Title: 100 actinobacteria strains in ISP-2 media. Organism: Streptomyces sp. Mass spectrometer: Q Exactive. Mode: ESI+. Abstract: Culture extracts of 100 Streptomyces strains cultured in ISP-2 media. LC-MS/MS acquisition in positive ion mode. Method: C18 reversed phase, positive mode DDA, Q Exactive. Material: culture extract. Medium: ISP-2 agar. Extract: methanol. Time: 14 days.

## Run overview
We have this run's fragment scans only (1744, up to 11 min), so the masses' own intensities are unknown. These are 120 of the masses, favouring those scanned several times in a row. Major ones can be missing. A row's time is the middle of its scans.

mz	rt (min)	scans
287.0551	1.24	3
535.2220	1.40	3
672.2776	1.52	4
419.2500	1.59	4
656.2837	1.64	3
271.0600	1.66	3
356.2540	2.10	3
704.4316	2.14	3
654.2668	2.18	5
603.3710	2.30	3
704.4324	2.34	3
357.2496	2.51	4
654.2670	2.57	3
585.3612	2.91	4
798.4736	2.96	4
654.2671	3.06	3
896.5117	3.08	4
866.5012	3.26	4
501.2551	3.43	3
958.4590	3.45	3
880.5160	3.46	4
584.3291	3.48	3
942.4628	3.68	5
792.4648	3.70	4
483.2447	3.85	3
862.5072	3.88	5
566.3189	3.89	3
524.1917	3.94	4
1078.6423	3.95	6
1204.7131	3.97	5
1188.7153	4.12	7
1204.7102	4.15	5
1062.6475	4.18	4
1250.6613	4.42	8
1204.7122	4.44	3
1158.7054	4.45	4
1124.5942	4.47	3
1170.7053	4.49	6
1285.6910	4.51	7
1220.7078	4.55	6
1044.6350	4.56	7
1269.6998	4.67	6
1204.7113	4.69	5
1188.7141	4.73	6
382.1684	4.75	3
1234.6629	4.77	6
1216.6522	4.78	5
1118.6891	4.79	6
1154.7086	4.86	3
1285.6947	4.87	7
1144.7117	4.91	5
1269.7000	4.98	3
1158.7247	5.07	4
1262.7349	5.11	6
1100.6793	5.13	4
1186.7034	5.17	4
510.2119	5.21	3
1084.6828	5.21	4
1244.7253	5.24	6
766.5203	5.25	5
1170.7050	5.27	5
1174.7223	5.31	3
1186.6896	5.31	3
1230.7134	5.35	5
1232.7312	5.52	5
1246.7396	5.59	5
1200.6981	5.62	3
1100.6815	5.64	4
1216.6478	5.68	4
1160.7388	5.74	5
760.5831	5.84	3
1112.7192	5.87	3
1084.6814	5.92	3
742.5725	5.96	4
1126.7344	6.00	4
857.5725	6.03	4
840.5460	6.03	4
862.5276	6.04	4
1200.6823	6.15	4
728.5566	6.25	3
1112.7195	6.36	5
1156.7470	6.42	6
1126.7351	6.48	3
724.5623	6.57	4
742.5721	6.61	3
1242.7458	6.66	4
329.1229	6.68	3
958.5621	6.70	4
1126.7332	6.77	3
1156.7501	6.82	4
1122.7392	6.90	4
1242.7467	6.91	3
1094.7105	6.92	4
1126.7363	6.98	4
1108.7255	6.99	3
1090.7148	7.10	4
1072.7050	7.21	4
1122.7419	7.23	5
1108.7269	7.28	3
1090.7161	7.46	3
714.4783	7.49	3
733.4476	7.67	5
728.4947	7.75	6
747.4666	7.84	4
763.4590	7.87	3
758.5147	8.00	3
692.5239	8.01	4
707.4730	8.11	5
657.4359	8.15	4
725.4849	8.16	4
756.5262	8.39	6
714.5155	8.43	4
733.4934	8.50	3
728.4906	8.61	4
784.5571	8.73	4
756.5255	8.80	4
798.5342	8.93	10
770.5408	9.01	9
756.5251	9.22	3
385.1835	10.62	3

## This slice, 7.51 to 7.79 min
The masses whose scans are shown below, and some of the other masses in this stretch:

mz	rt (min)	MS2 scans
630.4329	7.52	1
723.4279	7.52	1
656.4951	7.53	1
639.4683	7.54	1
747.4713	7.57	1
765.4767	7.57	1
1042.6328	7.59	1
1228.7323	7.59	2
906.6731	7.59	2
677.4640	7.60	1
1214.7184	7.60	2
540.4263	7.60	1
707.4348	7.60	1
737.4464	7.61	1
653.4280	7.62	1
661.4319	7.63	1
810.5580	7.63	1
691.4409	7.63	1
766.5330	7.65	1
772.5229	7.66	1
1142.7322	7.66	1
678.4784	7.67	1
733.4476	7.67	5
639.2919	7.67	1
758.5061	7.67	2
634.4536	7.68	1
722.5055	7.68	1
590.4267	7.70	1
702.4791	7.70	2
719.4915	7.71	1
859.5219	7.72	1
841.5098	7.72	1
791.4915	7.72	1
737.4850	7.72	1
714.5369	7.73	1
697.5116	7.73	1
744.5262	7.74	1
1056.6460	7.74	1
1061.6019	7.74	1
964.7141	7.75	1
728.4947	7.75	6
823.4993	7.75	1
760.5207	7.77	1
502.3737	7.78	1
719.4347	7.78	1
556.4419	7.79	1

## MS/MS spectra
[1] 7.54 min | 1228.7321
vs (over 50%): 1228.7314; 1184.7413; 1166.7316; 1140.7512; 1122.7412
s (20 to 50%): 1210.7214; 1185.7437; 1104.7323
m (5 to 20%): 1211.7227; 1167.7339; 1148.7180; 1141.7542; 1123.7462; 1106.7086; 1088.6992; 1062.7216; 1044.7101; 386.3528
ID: Likely formula C62H105N3O21 ([M+H]+, ion C62H106N3O21+). Class: Carboxylic acids and derivatives.
Possible structures for C62H105N3O21 [M+H]+ (probability):
19-O-malonylniphimycin, CNC(=N)NCCCC=CCCCC(C)CC(C)C1OC(=O)C(C)C(O)C=CC(C)C(O)CC(O)C(C)C(O)CCC(C)C(O)CC2(O)OC(CC(OC(=O)CC(=O)O)CC(O)CC(O)C(C)C(O)C=CC=CC1C)CC(OC(=O)CC(=O)O)C2O: 0.16
Niphimycin D, CN=C(N)NCCCC=CCCCC(C)CC(C)C1OC(=O)C(C)C(O)C=CC(C)C(O)CC(O)C(C)C(O)CCC(C)C(O)CC2(O)OC(CC(O)CC(OC(=O)CC(=O)O)CC(O)C(C)C(O)C=CC=CC1C)CC(OC(=O)CC(=O)O)C2O: 0.09
Niphimycin E, CNC(=N)NCCCC=CCCCC(C)CC(C)C1OC(=O)C(C)C(O)C=CC(C)C(O)CC(O)C(C)C(O)CCC(C)C(OC(=O)CC(=O)O)CC2(O)OC(CC(OC(=O)CC(=O)O)CC(O)CC(O)C(C)C(O)C=CC=CC1C)CC(O)C2O: 0.04
CNC(=N)NCCCC=CCCCC(C)CC(C)C1OC(=O)C(C)C(O)C=CC(C)C(O)CC(O)C(C)C(O)CCC(C)C(O)CC2(O)OC(CC(OC(=O)CC(=O)O)CC(O)CC(O)C(C)C(O)C=CC=CC1C)CC(O)C2OC(=O)CC(=O)O: 0.03
something else: 0.68
Peak assignments:
1228.7314 C62H106N3O21+ (precursor)
1210.7214 C62H104N3O20+ loss of H2O
1184.7413 C61H106N3O19+ loss of CO2
1166.7316 C61H104N3O18+ loss of CH2O3
1140.7512 C60H106N3O17+ loss of C2O4
1122.7412 C60H104N3O16+
1106.7086 C59H100N3O16+
1104.7323 C60H102N3O15+
1088.6992 C59H98N3O15+
1062.7216 C58H100N3O14+
1044.7101 C58H98N3O13+
386.3528 C25H44N3+

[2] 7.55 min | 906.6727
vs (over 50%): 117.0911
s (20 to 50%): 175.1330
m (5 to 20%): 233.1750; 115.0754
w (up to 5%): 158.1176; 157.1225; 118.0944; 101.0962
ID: Likely CC(O)COC(C)COC(C)COC(C)COC(C)COC(C)COC(C)COC(C)COC(C)COC(C)COC(C)COC(C)COC(C)COC(C)COC(C)CO (C45H92O16, [M+NH4]+). Class: Organooxygen compounds.
Possible structures for C45H92O16 [M+NH4]+ (probability):
CC(O)COC(C)COC(C)COC(C)COC(C)COC(C)COC(C)COC(C)COC(C)COC(C)COC(C)COC(C)COC(C)COC(C)COC(C)CO: 0.76
something else: 0.24
Peak assignments:
233.1750 C12H25O4+
175.1330 C9H19O3+
117.0911 C6H13O2+
115.0754 C6H11O2+
101.0962 C6H13O+

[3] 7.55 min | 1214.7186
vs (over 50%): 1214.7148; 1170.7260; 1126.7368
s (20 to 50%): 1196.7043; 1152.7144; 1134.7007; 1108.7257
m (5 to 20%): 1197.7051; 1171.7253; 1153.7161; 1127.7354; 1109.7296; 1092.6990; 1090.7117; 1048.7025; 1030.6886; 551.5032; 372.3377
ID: Tentatively Malonylniphimycin, CNC(=N)NCCCC=CCCCC(C)CC(C)C1OC(=O)C(C)C(O)C=CC(C)C(O)CC(O)C(C)C(O)CCC(C)C(O)CC2(O)OC(CC(OC(=O)CC(=O)O)CC(O)CC(O)CC(O)C=CC=CC1C)CC(OC(=O)CC(=O)O)C2O or a related isomer (C61H103N3O21, [M+H]+). Class: Carboxylic acids and derivatives.
Possible structures for C61H103N3O21 [M+H]+ (probability):
Malonylniphimycin, CNC(=N)NCCCC=CCCCC(C)CC(C)C1OC(=O)C(C)C(O)C=CC(C)C(O)CC(O)C(C)C(O)CCC(C)C(O)CC2(O)OC(CC(OC(=O)CC(=O)O)CC(O)CC(O)CC(O)C=CC=CC1C)CC(OC(=O)CC(=O)O)C2O: 0.18
something else: 0.82
Peak assignments:
1214.7148 C61H104N3O21+ (precursor)
1196.7043 C61H102N3O20+ loss of H2O
1170.7260 C60H104N3O19+ loss of CO2
1152.7144 C60H102N3O18+ loss of CH2O3
1126.7368 C59H104N3O17+ loss of C2O4
1108.7257 C59H102N3O16+
372.3377 C24H42N3+

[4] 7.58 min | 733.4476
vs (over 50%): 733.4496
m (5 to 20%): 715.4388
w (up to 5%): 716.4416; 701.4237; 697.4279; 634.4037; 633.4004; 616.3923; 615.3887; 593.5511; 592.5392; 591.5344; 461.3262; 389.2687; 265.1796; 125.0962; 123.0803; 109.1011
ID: Likely formula C39H66O11 ([M+Na]+, ion C39H66NaO11+). This ion alone may not settle the call.
Peak assignments:
733.4496 C39H66NaO11+ (precursor)
715.4388 C39H64NaO10+ loss of H2O
701.4237 C38H62NaO10+ loss of CH4O
634.4037 C34H59NaO9+•
633.4004 C36H57O9+
616.3923 C34H57NaO8+•
461.3262 C28H45O5+
389.2687 C24H37O4+
265.1796 C16H25O3+
125.0962 C8H13O+
123.0803 C8H11O+
109.1011 C8H13+

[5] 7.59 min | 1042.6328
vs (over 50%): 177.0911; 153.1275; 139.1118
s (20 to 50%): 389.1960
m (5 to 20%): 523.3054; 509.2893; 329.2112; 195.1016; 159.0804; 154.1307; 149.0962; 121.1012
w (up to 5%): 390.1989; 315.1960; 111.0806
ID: Tentative: Elaiophylin (C54H88O18, [M+NH4]+), CCC1C(C)OC(O)(C(C)C(O)C(C)C2OC(=O)C=CC=CC(C)C(C(C)C(O)C(C)C3(O)CC(OC4CC(O)C(O)C(C)O4)C(CC)C(C)O3)OC(=O)C=CC=CC2C)CC1OC1CC(O)C(O)C(C)O1, or a close isomer. (Macrolides and analogues).
Peak assignments:
389.1960 C22H29O6+
329.2112 C21H29O3+
195.1016 C11H15O3+
177.0911 C11H13O2+
159.0804 C11H11O+
153.1275 C10H17O+
149.0962 C10H13O+
121.1012 C9H13+

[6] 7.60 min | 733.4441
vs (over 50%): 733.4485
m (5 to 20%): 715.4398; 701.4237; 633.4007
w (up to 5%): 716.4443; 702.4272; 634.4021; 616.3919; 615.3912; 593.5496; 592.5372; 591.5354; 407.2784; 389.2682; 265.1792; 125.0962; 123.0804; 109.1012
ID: Fragments with one fitting formula: 125.0962 C8H13O+, 123.0804 C8H11O+, 109.1012 C8H13+.

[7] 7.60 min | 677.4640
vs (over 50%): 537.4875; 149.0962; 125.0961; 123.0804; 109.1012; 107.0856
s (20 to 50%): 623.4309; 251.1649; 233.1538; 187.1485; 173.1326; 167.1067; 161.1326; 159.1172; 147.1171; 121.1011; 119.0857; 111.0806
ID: Losses from the precursor: 3 H2O to 623.4309. Fragments with one fitting formula: 173.1326 C13H17+, 161.1326 C12H17+, 159.1172 C12H15+, 149.0962 C10H13O+, 147.1171 C11H15+, 125.0961 C8H13O+, 123.0804 C8H11O+, 121.1011 C9H13+, 119.0857 C9H11+, 111.0806 C7H11O+, 109.1012 C8H13+, 107.0856 C8H11+. Ranked ion formulas (unconfirmed): C39H65O9+, score 0.26.

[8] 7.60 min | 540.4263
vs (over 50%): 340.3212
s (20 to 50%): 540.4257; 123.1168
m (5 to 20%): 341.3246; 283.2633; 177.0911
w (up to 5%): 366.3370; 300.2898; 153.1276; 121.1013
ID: Likely formula C31H57NO6 ([M+H]+, ion C31H58NO6+). Class: Fatty Acyls.
Possible structures for C31H57NO6 [M+H]+ (probability):
CCCCCCCCCCCCCCCC(=O)OCCN1C(C)(C)CC(OC(=O)CCC(=O)O)CC1(C)C (in silico): 0.23
something else: 0.77
Peak assignments:
540.4257 C31H58NO6+ (precursor)
340.3212 C21H42NO2+
283.2633 C18H35O2+
177.0911 C11H13O2+
123.1168 C9H15+

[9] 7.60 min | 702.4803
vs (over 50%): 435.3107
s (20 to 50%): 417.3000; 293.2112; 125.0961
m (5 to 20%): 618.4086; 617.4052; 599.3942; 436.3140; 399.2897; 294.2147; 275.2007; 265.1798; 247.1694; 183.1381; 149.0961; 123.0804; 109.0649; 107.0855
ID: Likely formula C37H64O11 ([M+NH4]+, ion C37H68NO11+). This scan alone may not settle the call.
Peak assignments:
617.4052 C36H57O8+
599.3942 C36H55O7+
435.3107 C26H43O5+
293.2112 C18H29O3+
275.2007 C18H27O2+
265.1798 C16H25O3+
247.1694 C16H23O2+
183.1381 C11H19O2+
149.0961 C10H13O+
125.0961 C8H13O+
123.0804 C8H11O+
109.0649 C7H9O+
107.0855 C8H11+

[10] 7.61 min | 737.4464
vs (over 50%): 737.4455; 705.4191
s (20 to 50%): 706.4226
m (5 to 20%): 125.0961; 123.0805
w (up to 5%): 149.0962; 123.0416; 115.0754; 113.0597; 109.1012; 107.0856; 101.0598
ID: Losses from the precursor: CH4O to 705.4191. Fragments with one fitting formula: 125.0961 C8H13O+, 123.0805 C8H11O+. Ranked ion formulas (unconfirmed): C40H65O12+, score 0.43.

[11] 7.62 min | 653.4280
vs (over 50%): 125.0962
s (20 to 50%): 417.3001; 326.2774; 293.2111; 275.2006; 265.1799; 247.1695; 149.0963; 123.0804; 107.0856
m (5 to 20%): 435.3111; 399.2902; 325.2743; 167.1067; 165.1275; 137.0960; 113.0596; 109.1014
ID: Fragments with one fitting formula: 165.1275 C11H17O+, 149.0963 C10H13O+, 137.0960 C9H13O+, 125.0962 C8H13O+, 123.0804 C8H11O+, 113.0596 C6H9O2+, 109.1014 C8H13+, 107.0856 C8H11+. Ranked ion formulas (unconfirmed): C35H62N2O7P+, score 0.35; C36H61O10+, score 0.21.

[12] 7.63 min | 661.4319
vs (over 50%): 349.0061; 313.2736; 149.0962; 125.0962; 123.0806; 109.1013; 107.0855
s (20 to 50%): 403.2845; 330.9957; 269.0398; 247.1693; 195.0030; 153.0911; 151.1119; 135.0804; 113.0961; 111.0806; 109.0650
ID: Fragments with one fitting formula: 151.1119 C10H15O+, 149.0962 C10H13O+, 135.0804 C9H11O+, 125.0962 C8H13O+, 123.0806 C8H11O+, 113.0961 C7H13O+, 111.0806 C7H11O+, 109.1013 C8H13+, 109.0650 C7H9O+, 107.0855 C8H11+.

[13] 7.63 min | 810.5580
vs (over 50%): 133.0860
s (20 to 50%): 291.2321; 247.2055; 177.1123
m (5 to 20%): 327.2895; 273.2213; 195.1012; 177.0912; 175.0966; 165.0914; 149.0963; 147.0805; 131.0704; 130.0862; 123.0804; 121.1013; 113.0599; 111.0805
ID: Tentatively CCCCCCCCCc1ccc(OCCOCCOCCOCCOCCOCCOCCOCCOCCOCCOCCOCCOCCO)cc1 or a related isomer (C41H76O14, [M+NH4]+). Class: Phenol ethers.
Possible structures for C41H76O14 [M+NH4]+ (probability):
CCCCCCCCCc1ccc(OCCOCCOCCOCCOCCOCCOCCOCCOCCOCCOCCOCCOCCO)cc1: 0.38
CCC(C)CCC(CC)c1ccc(OCCOCCOCCOCCOCCOCCOCCOCCOCCOCCOCCOCCOCCO)cc1: 0.06
CCCCCCC(C)(C)c1ccc(OCCOCCOCCOCCOCCOCCOCCOCCOCCOCCOCCOCCOCCO)cc1: 0.05
CCCCCC(C)(CC)c1ccc(OCCOCCOCCOCCOCCOCCOCCOCCOCCOCCOCCOCCOCCO)cc1: 0.04
something else: 0.47
Peak assignments:
327.2895 C20H39O3+
291.2321 C19H31O2+
273.2213 C19H29O+
247.2055 C17H27O+
195.1012 C11H15O3+
177.1123 C8H17O4+
177.0912 C11H13O2+
175.0966 C8H15O4+
165.0914 C10H13O2+
149.0963 C10H13O+
147.0805 C10H11O+
133.0860 C6H13O3+
131.0704 C6H11O3+
123.0804 C8H11O+
121.1013 C9H13+
113.0599 C6H9O2+
111.0805 C7H11O+

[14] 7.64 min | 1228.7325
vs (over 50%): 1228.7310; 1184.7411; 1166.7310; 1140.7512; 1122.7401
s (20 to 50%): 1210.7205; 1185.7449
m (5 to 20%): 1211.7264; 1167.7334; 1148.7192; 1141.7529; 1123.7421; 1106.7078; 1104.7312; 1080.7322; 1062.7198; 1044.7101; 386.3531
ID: Likely formula C62H105N3O21 ([M+H]+, ion C62H106N3O21+). Class: Carboxylic acids and derivatives.
Possible structures for C62H105N3O21 [M+H]+ (probability):
19-O-malonylniphimycin, CNC(=N)NCCCC=CCCCC(C)CC(C)C1OC(=O)C(C)C(O)C=CC(C)C(O)CC(O)C(C)C(O)CCC(C)C(O)CC2(O)OC(CC(OC(=O)CC(=O)O)CC(O)CC(O)C(C)C(O)C=CC=CC1C)CC(OC(=O)CC(=O)O)C2O: 0.16
Niphimycin D, CN=C(N)NCCCC=CCCCC(C)CC(C)C1OC(=O)C(C)C(O)C=CC(C)C(O)CC(O)C(C)C(O)CCC(C)C(O)CC2(O)OC(CC(O)CC(OC(=O)CC(=O)O)CC(O)C(C)C(O)C=CC=CC1C)CC(OC(=O)CC(=O)O)C2O: 0.09
Niphimycin E, CNC(=N)NCCCC=CCCCC(C)CC(C)C1OC(=O)C(C)C(O)C=CC(C)C(O)CC(O)C(C)C(O)CCC(C)C(OC(=O)CC(=O)O)CC2(O)OC(CC(OC(=O)CC(=O)O)CC(O)CC(O)C(C)C(O)C=CC=CC1C)CC(O)C2O: 0.04
CNC(=N)NCCCC=CCCCC(C)CC(C)C1OC(=O)C(C)C(O)C=CC(C)C(O)CC(O)C(C)C(O)CCC(C)C(O)CC2(O)OC(CC(OC(=O)CC(=O)O)CC(O)CC(O)C(C)C(O)C=CC=CC1C)CC(O)C2OC(=O)CC(=O)O: 0.03
something else: 0.68
Peak assignments:
1228.7310 C62H106N3O21+ (precursor)
1210.7205 C62H104N3O20+ loss of H2O
1184.7411 C61H106N3O19+ loss of CO2
1166.7310 C61H104N3O18+ loss of CH2O3
1148.7192 C61H102N3O17+ loss of CH4O4
1140.7512 C60H106N3O17+ loss of C2O4
1122.7401 C60H104N3O16+
1106.7078 C59H100N3O16+
1104.7312 C60H102N3O15+
1080.7322 C58H102N3O15+
1062.7198 C58H100N3O14+
1044.7101 C58H98N3O13+
386.3531 C25H44N3+

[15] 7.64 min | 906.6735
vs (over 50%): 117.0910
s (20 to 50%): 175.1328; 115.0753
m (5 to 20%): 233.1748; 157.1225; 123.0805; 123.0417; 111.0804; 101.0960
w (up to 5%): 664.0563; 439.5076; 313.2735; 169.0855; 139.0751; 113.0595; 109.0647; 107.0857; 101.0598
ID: Likely CC(O)COC(C)COC(C)COC(C)COC(C)COC(C)COC(C)COC(C)COC(C)COC(C)COC(C)COC(C)COC(C)COC(C)COC(C)CO (C45H92O16, [M+NH4]+). Class: Organooxygen compounds.
Possible structures for C45H92O16 [M+NH4]+ (probability):
CC(O)COC(C)COC(C)COC(C)COC(C)COC(C)COC(C)COC(C)COC(C)COC(C)COC(C)COC(C)COC(C)COC(C)COC(C)CO: 0.73
something else: 0.27
Peak assignments:
313.2735 C19H37O3+
233.1748 C12H25O4+
175.1328 C9H19O3+
157.1225 C9H17O2+
139.0751 C8H11O2+
123.0805 C8H11O+
117.0910 C6H13O2+
115.0753 C6H11O2+
113.0595 C6H9O2+
111.0804 C7H11O+
107.0857 C8H11+
101.0960 C6H13O+
101.0598 C5H9O2+

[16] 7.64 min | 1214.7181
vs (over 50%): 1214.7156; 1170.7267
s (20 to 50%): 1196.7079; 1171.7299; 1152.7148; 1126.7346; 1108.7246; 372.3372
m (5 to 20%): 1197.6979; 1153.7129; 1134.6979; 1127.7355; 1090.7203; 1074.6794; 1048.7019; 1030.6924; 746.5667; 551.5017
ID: Tentatively Malonylniphimycin, CNC(=N)NCCCC=CCCCC(C)CC(C)C1OC(=O)C(C)C(O)C=CC(C)C(O)CC(O)C(C)C(O)CCC(C)C(O)CC2(O)OC(CC(OC(=O)CC(=O)O)CC(O)CC(O)CC(O)C=CC=CC1C)CC(OC(=O)CC(=O)O)C2O or a related isomer (C61H103N3O21, [M+H]+). Class: Carboxylic acids and derivatives.
Possible structures for C61H103N3O21 [M+H]+ (probability):
Malonylniphimycin, CNC(=N)NCCCC=CCCCC(C)CC(C)C1OC(=O)C(C)C(O)C=CC(C)C(O)CC(O)C(C)C(O)CCC(C)C(O)CC2(O)OC(CC(OC(=O)CC(=O)O)CC(O)CC(O)CC(O)C=CC=CC1C)CC(OC(=O)CC(=O)O)C2O: 0.18
something else: 0.82
Peak assignments:
1214.7156 C61H104N3O21+ (precursor)
1196.7079 C61H102N3O20+ loss of H2O
1170.7267 C60H104N3O19+ loss of CO2
1152.7148 C60H102N3O18+ loss of CH2O3
1126.7346 C59H104N3O17+ loss of C2O4
1108.7246 C59H102N3O16+
746.5667 C43H76N3O7+
372.3372 C24H42N3+

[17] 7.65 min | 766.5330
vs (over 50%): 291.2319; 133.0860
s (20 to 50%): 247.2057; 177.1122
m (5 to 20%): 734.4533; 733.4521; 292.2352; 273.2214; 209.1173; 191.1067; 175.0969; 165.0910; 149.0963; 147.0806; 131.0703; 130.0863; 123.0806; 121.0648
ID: Tentatively CCCCCCCCCc1ccc(OCCOCCOCCOCCOCCOCCOCCOCCOCCOCCOCCOCCO)cc1 or a related isomer (C39H72O13, [M+NH4]+). Class: Phenol ethers.
Possible structures for C39H72O13 [M+NH4]+ (probability):
CCCCCCCCCc1ccc(OCCOCCOCCOCCOCCOCCOCCOCCOCCOCCOCCOCCO)cc1: 0.36
CCC(C)CCC(CC)c1ccc(OCCOCCOCCOCCOCCOCCOCCOCCOCCOCCOCCOCCO)cc1: 0.04
CCCCCCC(C)(C)c1ccc(OCCOCCOCCOCCOCCOCCOCCOCCOCCOCCOCCOCCO)cc1: 0.03
something else: 0.57
Peak assignments:
291.2319 C19H31O2+
273.2214 C19H29O+
247.2057 C17H27O+
209.1173 C12H17O3+
191.1067 C12H15O2+
177.1122 C8H17O4+
175.0969 C8H15O4+
165.0910 C10H13O2+
149.0963 C10H13O+
147.0806 C10H11O+
133.0860 C6H13O3+
131.0703 C6H11O3+
123.0806 C8H11O+
121.0648 C8H9O+

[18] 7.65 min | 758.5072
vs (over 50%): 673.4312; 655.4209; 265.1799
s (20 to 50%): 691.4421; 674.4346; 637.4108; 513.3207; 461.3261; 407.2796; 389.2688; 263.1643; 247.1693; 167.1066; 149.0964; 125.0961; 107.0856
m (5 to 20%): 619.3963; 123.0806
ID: Likely formula C40H68O12 ([M+NH4]+, ion C40H72NO12+).
Peak assignments:
691.4421 C39H63O10+
673.4312 C39H61O9+
655.4209 C39H59O8+
461.3261 C28H45O5+
407.2796 C24H39O5+
389.2688 C24H37O4+
265.1799 C16H25O3+
263.1643 C16H23O3+
247.1693 C16H23O2+
167.1066 C10H15O2+
149.0964 C10H13O+
125.0961 C8H13O+
123.0806 C8H11O+
107.0856 C8H11+

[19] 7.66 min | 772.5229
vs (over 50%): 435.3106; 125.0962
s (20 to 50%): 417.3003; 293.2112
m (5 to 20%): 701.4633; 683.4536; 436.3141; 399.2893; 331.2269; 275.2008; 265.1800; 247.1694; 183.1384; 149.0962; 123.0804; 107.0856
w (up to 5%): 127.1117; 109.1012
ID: Fragments with one fitting formula: 149.0962 C10H13O+, 125.0962 C8H13O+, 123.0804 C8H11O+, 107.0856 C8H11+.

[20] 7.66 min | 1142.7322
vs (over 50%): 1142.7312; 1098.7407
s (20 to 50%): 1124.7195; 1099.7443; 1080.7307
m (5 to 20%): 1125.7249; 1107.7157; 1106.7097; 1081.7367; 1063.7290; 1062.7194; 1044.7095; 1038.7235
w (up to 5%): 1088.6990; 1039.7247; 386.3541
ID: Tentatively Niphimycin, CNC(=N)NCCCC=CCCCC(C)CC(C)C1OC(=O)C(C)C(O)C=CC(C)C(O)CC(O)C(C)C(O)CCC(C)C(O)CC2(O)OC(CC(OC(=O)CC(=O)O)CC(O)CC(O)C(C)C(O)C=CC=CC1C)CC(O)C2O or a related isomer (C59H103N3O18, [M+H]+). Class: Macrolides and analogues.
Possible structures for C59H103N3O18 [M+H]+ (probability):
Niphimycin, CNC(=N)NCCCC=CCCCC(C)CC(C)C1OC(=O)C(C)C(O)C=CC(C)C(O)CC(O)C(C)C(O)CCC(C)C(O)CC2(O)OC(CC(OC(=O)CC(=O)O)CC(O)CC(O)C(C)C(O)C=CC=CC1C)CC(O)C2O: 0.25
Scopafungin, CC(CCCC=CCCCN(C)C(=N)N)CC(C)C1OC(=O)C(C)C(O)C=CC(C)C(O)C(C)C(O)C(C)C(O)CCCC(O)CC2(O)OC(CC(OC(=O)CC(=O)O)CC(O)CC(O)C(C)C(O)C=CC=CC1C)CC(O)C2O: 0.21
niphimycin C, CN=C(N)NCCCC=CCCCC(C)CC(C)C1OC(=O)C(C)C(O)C=CC(C)C(O)CC(O)C(C)C(O)CCC(C)C(O)CC2(O)OC(CC(O)CC(OC(=O)CC(=O)O)CC(O)C(C)C(O)C=CC=CC1C)CC(O)C2O: 0.11
something else: 0.43
Peak assignments:
1142.7312 C59H104N3O18+ (precursor)
1124.7195 C59H102N3O17+ loss of H2O
1106.7097 C59H100N3O16+ loss of 2 H2O
1098.7407 C58H104N3O16+ loss of CO2
1080.7307 C58H102N3O15+ loss of CH2O3
1062.7194 C58H100N3O14+ loss of CH4O4
1044.7095 C58H98N3O13+
1038.7235 C56H100N3O14+
386.3541 C25H44N3+

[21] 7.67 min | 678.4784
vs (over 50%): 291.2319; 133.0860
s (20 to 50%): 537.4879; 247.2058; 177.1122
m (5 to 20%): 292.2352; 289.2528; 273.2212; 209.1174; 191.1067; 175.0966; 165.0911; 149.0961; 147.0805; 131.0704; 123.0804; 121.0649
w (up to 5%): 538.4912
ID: Tentatively CCCCCCCCCc1ccc(OCCOCCOCCOCCOCCOCCOCCOCCOCCOCCO)cc1 or a related isomer (C35H64O11, [M+NH4]+). Class: Phenol ethers.
Possible structures for C35H64O11 [M+NH4]+ (probability):
CCCCCCCCCc1ccc(OCCOCCOCCOCCOCCOCCOCCOCCOCCOCCO)cc1: 0.20
CCCCCC(C)(CC)c1ccc(OCCOCCOCCOCCOCCOCCOCCOCCOCCOCCO)cc1: 0.03
something else: 0.77
Peak assignments:
537.4879 C34H65O4+
291.2319 C19H31O2+
289.2528 C20H33O+
273.2212 C19H29O+
247.2058 C17H27O+
209.1174 C12H17O3+
191.1067 C12H15O2+
177.1122 C8H17O4+
175.0966 C8H15O4+
165.0911 C10H13O2+
149.0961 C10H13O+
147.0805 C10H11O+
133.0860 C6H13O3+
131.0704 C6H11O3+
123.0804 C8H11O+
121.0649 C8H9O+

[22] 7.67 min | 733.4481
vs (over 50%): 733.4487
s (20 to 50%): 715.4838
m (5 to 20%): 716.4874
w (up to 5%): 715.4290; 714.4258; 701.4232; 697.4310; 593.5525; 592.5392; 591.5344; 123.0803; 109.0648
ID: The ion is C39H66NaO11+. This ion alone may not settle the call.

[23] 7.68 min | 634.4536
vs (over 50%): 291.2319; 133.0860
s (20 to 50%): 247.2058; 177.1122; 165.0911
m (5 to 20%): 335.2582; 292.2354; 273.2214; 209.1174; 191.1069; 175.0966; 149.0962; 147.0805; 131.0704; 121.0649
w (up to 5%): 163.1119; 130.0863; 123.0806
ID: Tentatively Nonoxynol-9, CCCCCCCCCc1ccc(OCCOCCOCCOCCOCCOCCOCCOCCOCCO)cc1 (C33H60O10, [M+NH4]+). Class: Phenol ethers.
Possible structures for C33H60O10 [M+NH4]+ (probability):
Nonoxynol-9, CCCCCCCCCc1ccc(OCCOCCOCCOCCOCCOCCOCCOCCOCCO)cc1: 0.52
CCC(C)CCC(CC)c1ccc(OCCOCCOCCOCCOCCOCCOCCOCCOCCO)cc1: 0.07
CCC(C)CC(C)(CC)c1ccc(OCCOCCOCCOCCOCCOCCOCCOCCOCCO)cc1: 0.06
CCCCCCC(C)(C)c1ccc(OCCOCCOCCOCCOCCOCCOCCOCCOCCO)cc1: 0.05
something else: 0.30
Peak assignments:
335.2582 C21H35O3+
291.2319 C19H31O2+
273.2214 C19H29O+
247.2058 C17H27O+
209.1174 C12H17O3+
191.1069 C12H15O2+
177.1122 C8H17O4+
175.0966 C8H15O4+
165.0911 C10H13O2+
149.0962 C10H13O+
147.0805 C10H11O+
133.0860 C6H13O3+
131.0704 C6H11O3+
123.0806 C8H11O+
121.0649 C8H9O+

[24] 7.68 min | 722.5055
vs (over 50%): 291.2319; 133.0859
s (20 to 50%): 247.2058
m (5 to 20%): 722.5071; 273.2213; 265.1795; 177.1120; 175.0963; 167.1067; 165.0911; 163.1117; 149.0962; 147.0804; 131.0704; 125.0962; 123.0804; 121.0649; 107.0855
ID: Tentatively CCCCCCCCCc1ccc(OCCOCCOCCOCCOCCOCCOCCOCCOCCOCCOCCO)cc1 or a related isomer (C37H68O12, [M+NH4]+). Class: Phenol ethers.
Possible structures for C37H68O12 [M+NH4]+ (probability):
CCCCCCCCCc1ccc(OCCOCCOCCOCCOCCOCCOCCOCCOCCOCCOCCO)cc1: 0.39
CCCCCCC(C)(C)c1ccc(OCCOCCOCCOCCOCCOCCOCCOCCOCCOCCOCCO)cc1: 0.05
CCC(C)CCC(CC)c1ccc(OCCOCCOCCOCCOCCOCCOCCOCCOCCOCCOCCO)cc1: 0.05
CCCCCC(C)(CC)c1ccc(OCCOCCOCCOCCOCCOCCOCCOCCOCCOCCOCCO)cc1: 0.04
something else: 0.47
Peak assignments:
722.5071 C37H72NO12+ (precursor)
291.2319 C19H31O2+
273.2213 C19H29O+
265.1795 C16H25O3+
247.2058 C17H27O+
177.1120 C8H17O4+
175.0963 C8H15O4+
167.1067 C10H15O2+
165.0911 C10H13O2+
163.1117 C11H15O+
149.0962 C10H13O+
147.0804 C10H11O+
133.0859 C6H13O3+
131.0704 C6H11O3+
125.0962 C8H13O+
123.0804 C8H11O+
121.0649 C8H9O+
107.0855 C8H11+

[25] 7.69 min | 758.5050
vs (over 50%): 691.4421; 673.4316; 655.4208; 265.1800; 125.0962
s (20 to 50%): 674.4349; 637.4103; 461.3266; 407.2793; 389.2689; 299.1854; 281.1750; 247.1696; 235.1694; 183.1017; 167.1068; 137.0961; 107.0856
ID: Likely formula C40H68O12 ([M+NH4]+, ion C40H72NO12+).
Peak assignments:
691.4421 C39H63O10+
673.4316 C39H61O9+
655.4208 C39H59O8+
461.3266 C28H45O5+
407.2793 C24H39O5+
389.2689 C24H37O4+
299.1854 C16H27O5+
281.1750 C16H25O4+
265.1800 C16H25O3+
247.1696 C16H23O2+
235.1694 C15H23O2+
183.1017 C10H15O3+
167.1068 C10H15O2+
137.0961 C9H13O+
125.0962 C8H13O+
107.0856 C8H11+

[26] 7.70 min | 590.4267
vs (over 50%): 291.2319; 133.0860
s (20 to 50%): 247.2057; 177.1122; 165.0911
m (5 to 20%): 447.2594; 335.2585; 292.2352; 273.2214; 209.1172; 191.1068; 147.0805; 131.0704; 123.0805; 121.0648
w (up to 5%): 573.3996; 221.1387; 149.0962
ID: Tentatively CCCCCCCCCc1ccc(OCCOCCOCCOCCOCCOCCOCCOCCO)cc1 or a related isomer (C31H56O9, [M+NH4]+).
Possible structures for C31H56O9 [M+NH4]+ (probability):
CCCCCCCCCc1ccc(OCCOCCOCCOCCOCCOCCOCCOCCO)cc1: 0.32
CCCCCCC(C)(C)c1ccc(OCCOCCOCCOCCOCCOCCOCCOCCO)cc1: 0.06
CCC(C)CCC(CC)c1ccc(OCCOCCOCCOCCOCCOCCOCCOCCO)cc1: 0.04
CCCCC(CCCC)c1ccc(OCCOCCOCCOCCOCCOCCOCCOCCO)cc1: 0.04
CCCCCC(C)(CC)c1ccc(OCCOCCOCCOCCOCCOCCOCCOCCO)cc1: 0.03
something else: 0.51
Peak assignments:
573.3996 C31H57O9+ loss of NH3
447.2594 C22H39O9+
291.2319 C19H31O2+
273.2214 C19H29O+
247.2057 C17H27O+
209.1172 C12H17O3+
191.1068 C12H15O2+
165.0911 C10H13O2+
149.0962 C10H13O+
147.0805 C10H11O+
131.0704 C6H11O3+
123.0805 C8H11O+
121.0648 C8H9O+

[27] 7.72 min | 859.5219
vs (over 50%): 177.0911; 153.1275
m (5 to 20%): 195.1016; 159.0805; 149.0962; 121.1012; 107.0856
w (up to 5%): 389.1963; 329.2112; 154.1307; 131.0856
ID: Tentatively CCC(C=CC(=O)C(C)C(O)C(C)C1OC(=O)C=CC=CC(C)C(C(C)C(O)C(C)C2(O)CC(OC3CC(O)C(O)C(C)O3)C(CC)C(C)O2)OC(=O)C=CC=CC1C)C(C)O or a related isomer (C48H76O14, [M+H-H2O]+).
Possible structures (probability):
CCC(C=CC(=O)C(C)C(O)C(C)C1OC(=O)C=CC=CC(C)C(C(C)C(O)C(C)C2(O)CC(OC3CC(O)C(O)C(C)O3)C(CC)C(C)O2)OC(=O)C=CC=CC1C)C(C)O as [M+H-H2O]+: 0.30
CCC1C(O)CC(O)(C(C)C(O)C(C)C2OC(=O)C=CC=CC(C)C(C(C)C(O)C(C)C3(O)CC(OC4CC(O)C(O)C(C)O4)C(CC)C(C)O3)OC(=O)C=CC=CC2C)OC1C as [M+H-2H2O]+: 0.20
CCC1C(C)OC(O)(C(C)C(O)C(C)C2OC(=O)C=CC=CC(C)C(C(C)C(O)C(C)C3(O)CC(OC)C(C)C(C)O3)OC(=O)C=CC=CC2C)CC1OC1CC(O)C(O)C(C)O1 as [M+H-2H2O]+: 0.05
something else: 0.45
Peak assignments:
389.1963 C22H29O6+
195.1016 C11H15O3+
177.0911 C11H13O2+
159.0805 C11H11O+
153.1275 C10H17O+
149.0962 C10H13O+
121.1012 C9H13+
107.0856 C8H11+

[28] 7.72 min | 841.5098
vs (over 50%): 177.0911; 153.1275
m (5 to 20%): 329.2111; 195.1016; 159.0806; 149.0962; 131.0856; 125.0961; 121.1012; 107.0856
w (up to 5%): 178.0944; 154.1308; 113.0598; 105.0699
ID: Ion formula probably C48H73O12+.
Possible structures for C48H76O14 [M+H-2H2O]+ (probability):
CCC(C=CC(=O)C(C)C(O)C(C)C1OC(=O)C=CC=CC(C)C(C(C)C(O)C(C)C2(O)CC(OC3CC(O)C(O)C(C)O3)C(CC)C(C)O2)OC(=O)C=CC=CC1C)C(C)O: 0.32
something else: 0.68
Peak assignments:
329.2111 C21H29O3+
195.1016 C11H15O3+
177.0911 C11H13O2+
159.0806 C11H11O+
153.1275 C10H17O+
149.0962 C10H13O+
131.0856 C10H11+
125.0961 C8H13O+
121.1012 C9H13+
107.0856 C8H11+

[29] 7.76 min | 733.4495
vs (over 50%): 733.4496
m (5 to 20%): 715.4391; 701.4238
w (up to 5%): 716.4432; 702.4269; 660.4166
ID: Likely formula C39H66O11 ([M+Na]+, ion C39H66NaO11+). This ion alone may not settle the call.
Peak assignments:
733.4496 C39H66NaO11+ (precursor)
715.4391 C39H64NaO10+ loss of H2O
701.4238 C38H62NaO10+ loss of CH4O

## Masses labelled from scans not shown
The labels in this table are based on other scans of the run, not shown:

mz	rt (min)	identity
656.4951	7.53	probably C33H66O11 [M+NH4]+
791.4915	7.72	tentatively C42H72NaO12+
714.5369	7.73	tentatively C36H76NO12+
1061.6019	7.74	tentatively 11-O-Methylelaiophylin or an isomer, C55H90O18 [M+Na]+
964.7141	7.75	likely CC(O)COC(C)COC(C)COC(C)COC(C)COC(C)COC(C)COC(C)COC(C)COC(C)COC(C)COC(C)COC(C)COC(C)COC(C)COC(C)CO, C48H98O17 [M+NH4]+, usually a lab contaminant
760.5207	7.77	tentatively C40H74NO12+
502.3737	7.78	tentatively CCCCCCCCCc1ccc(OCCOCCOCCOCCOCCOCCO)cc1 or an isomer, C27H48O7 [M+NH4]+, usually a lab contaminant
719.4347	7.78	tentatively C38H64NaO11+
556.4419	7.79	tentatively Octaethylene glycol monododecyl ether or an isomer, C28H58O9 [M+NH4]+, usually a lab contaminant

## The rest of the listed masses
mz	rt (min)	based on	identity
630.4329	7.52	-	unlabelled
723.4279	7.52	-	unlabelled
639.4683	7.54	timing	probably [M+H]+ of the molecule that gives 656.4951 (C33H66O11)
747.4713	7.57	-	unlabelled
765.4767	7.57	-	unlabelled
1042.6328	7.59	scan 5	tentatively Elaiophylin or an isomer, C54H88O18 [M+NH4]+
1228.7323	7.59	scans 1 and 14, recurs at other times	probably C62H105N3O21 [M+H]+ (perhaps background, or a peak's tail)
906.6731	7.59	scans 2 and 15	likely CC(O)COC(C)COC(C)COC(C)COC(C)COC(C)COC(C)COC(C)COC(C)COC(C)COC(C)COC(C)COC(C)COC(C)COC(C)CO, C45H92O16 [M+NH4]+, usually a lab contaminant
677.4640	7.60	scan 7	unlabelled
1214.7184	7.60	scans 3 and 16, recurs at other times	tentatively Malonylniphimycin or an isomer, C61H103N3O21 [M+H]+ (perhaps background, or a peak's tail)
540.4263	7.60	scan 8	probably C31H57NO6 [M+H]+
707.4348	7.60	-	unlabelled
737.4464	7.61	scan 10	unlabelled
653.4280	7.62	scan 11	unlabelled
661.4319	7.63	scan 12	unlabelled
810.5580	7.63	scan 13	tentatively CCCCCCCCCc1ccc(OCCOCCOCCOCCOCCOCCOCCOCCOCCOCCOCCOCCOCCO)cc1 or an isomer, C41H76O14 [M+NH4]+, usually a lab contaminant
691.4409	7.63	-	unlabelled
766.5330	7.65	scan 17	tentatively CCCCCCCCCc1ccc(OCCOCCOCCOCCOCCOCCOCCOCCOCCOCCOCCOCCO)cc1 or an isomer, C39H72O13 [M+NH4]+, usually a lab contaminant
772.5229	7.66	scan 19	unlabelled
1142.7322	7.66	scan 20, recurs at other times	tentatively Niphimycin or an isomer, C59H103N3O18 [M+H]+ (perhaps background, or a peak's tail)
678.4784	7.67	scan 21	tentatively CCCCCCCCCc1ccc(OCCOCCOCCOCCOCCOCCOCCOCCOCCOCCO)cc1 or an isomer, C35H64O11 [M+NH4]+, usually a lab contaminant
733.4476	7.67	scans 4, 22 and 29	probably C39H66O11 [M+Na]+
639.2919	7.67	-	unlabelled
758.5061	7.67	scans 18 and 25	probably C40H68O12 [M+NH4]+
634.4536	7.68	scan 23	tentatively Nonoxynol-9, C33H60O10 [M+NH4]+, usually a lab contaminant
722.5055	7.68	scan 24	tentatively CCCCCCCCCc1ccc(OCCOCCOCCOCCOCCOCCOCCOCCOCCOCCOCCO)cc1 or an isomer, C37H68O12 [M+NH4]+, usually a lab contaminant
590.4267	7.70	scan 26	tentatively CCCCCCCCCc1ccc(OCCOCCOCCOCCOCCOCCOCCOCCO)cc1 or an isomer, C31H56O9 [M+NH4]+, usually a lab contaminant
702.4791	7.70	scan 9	probably C37H64O11 [M+NH4]+
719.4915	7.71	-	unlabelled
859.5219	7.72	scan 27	tentatively CCC(C=CC(=O)C(C)C(O)C(C)C1OC(=O)C=CC=CC(C)C(C(C)C(O)C(C)C2(O)CC(OC3CC(O)C(O)C(C)O3)C(CC)C(C)O2)OC(=O)C=CC=CC1C)C(C)O or an isomer, C48H76O14 [M+H-H2O]+
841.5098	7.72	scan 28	tentatively C48H73O12+
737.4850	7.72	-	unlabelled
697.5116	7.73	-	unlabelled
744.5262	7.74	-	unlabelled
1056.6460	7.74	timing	probably [M+NH4]+ of the molecule that gives 1061.6019 (tentatively 11-O-Methylelaiophylin or an isomer)
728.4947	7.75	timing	probably [M+NH4]+ of the molecule that gives 733.4476 (C39H66O11)
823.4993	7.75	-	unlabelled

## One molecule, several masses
- At 7.53 min, 2 masses probably come from one molecule, C33H66O11: 656.4951 [M+NH4]+ and 639.4683 [M+H]+.
- At 7.67 min, 2 masses probably come from one molecule, C39H66O11: 733.4476 [M+Na]+ and 728.4947 [M+NH4]+.
- At 7.74 min, 2 masses probably come from one molecule, tentatively 11-O-Methylelaiophylin or an isomer (C55H90O18): 1061.6019 [M+Na]+ and 1056.6460 [M+NH4]+.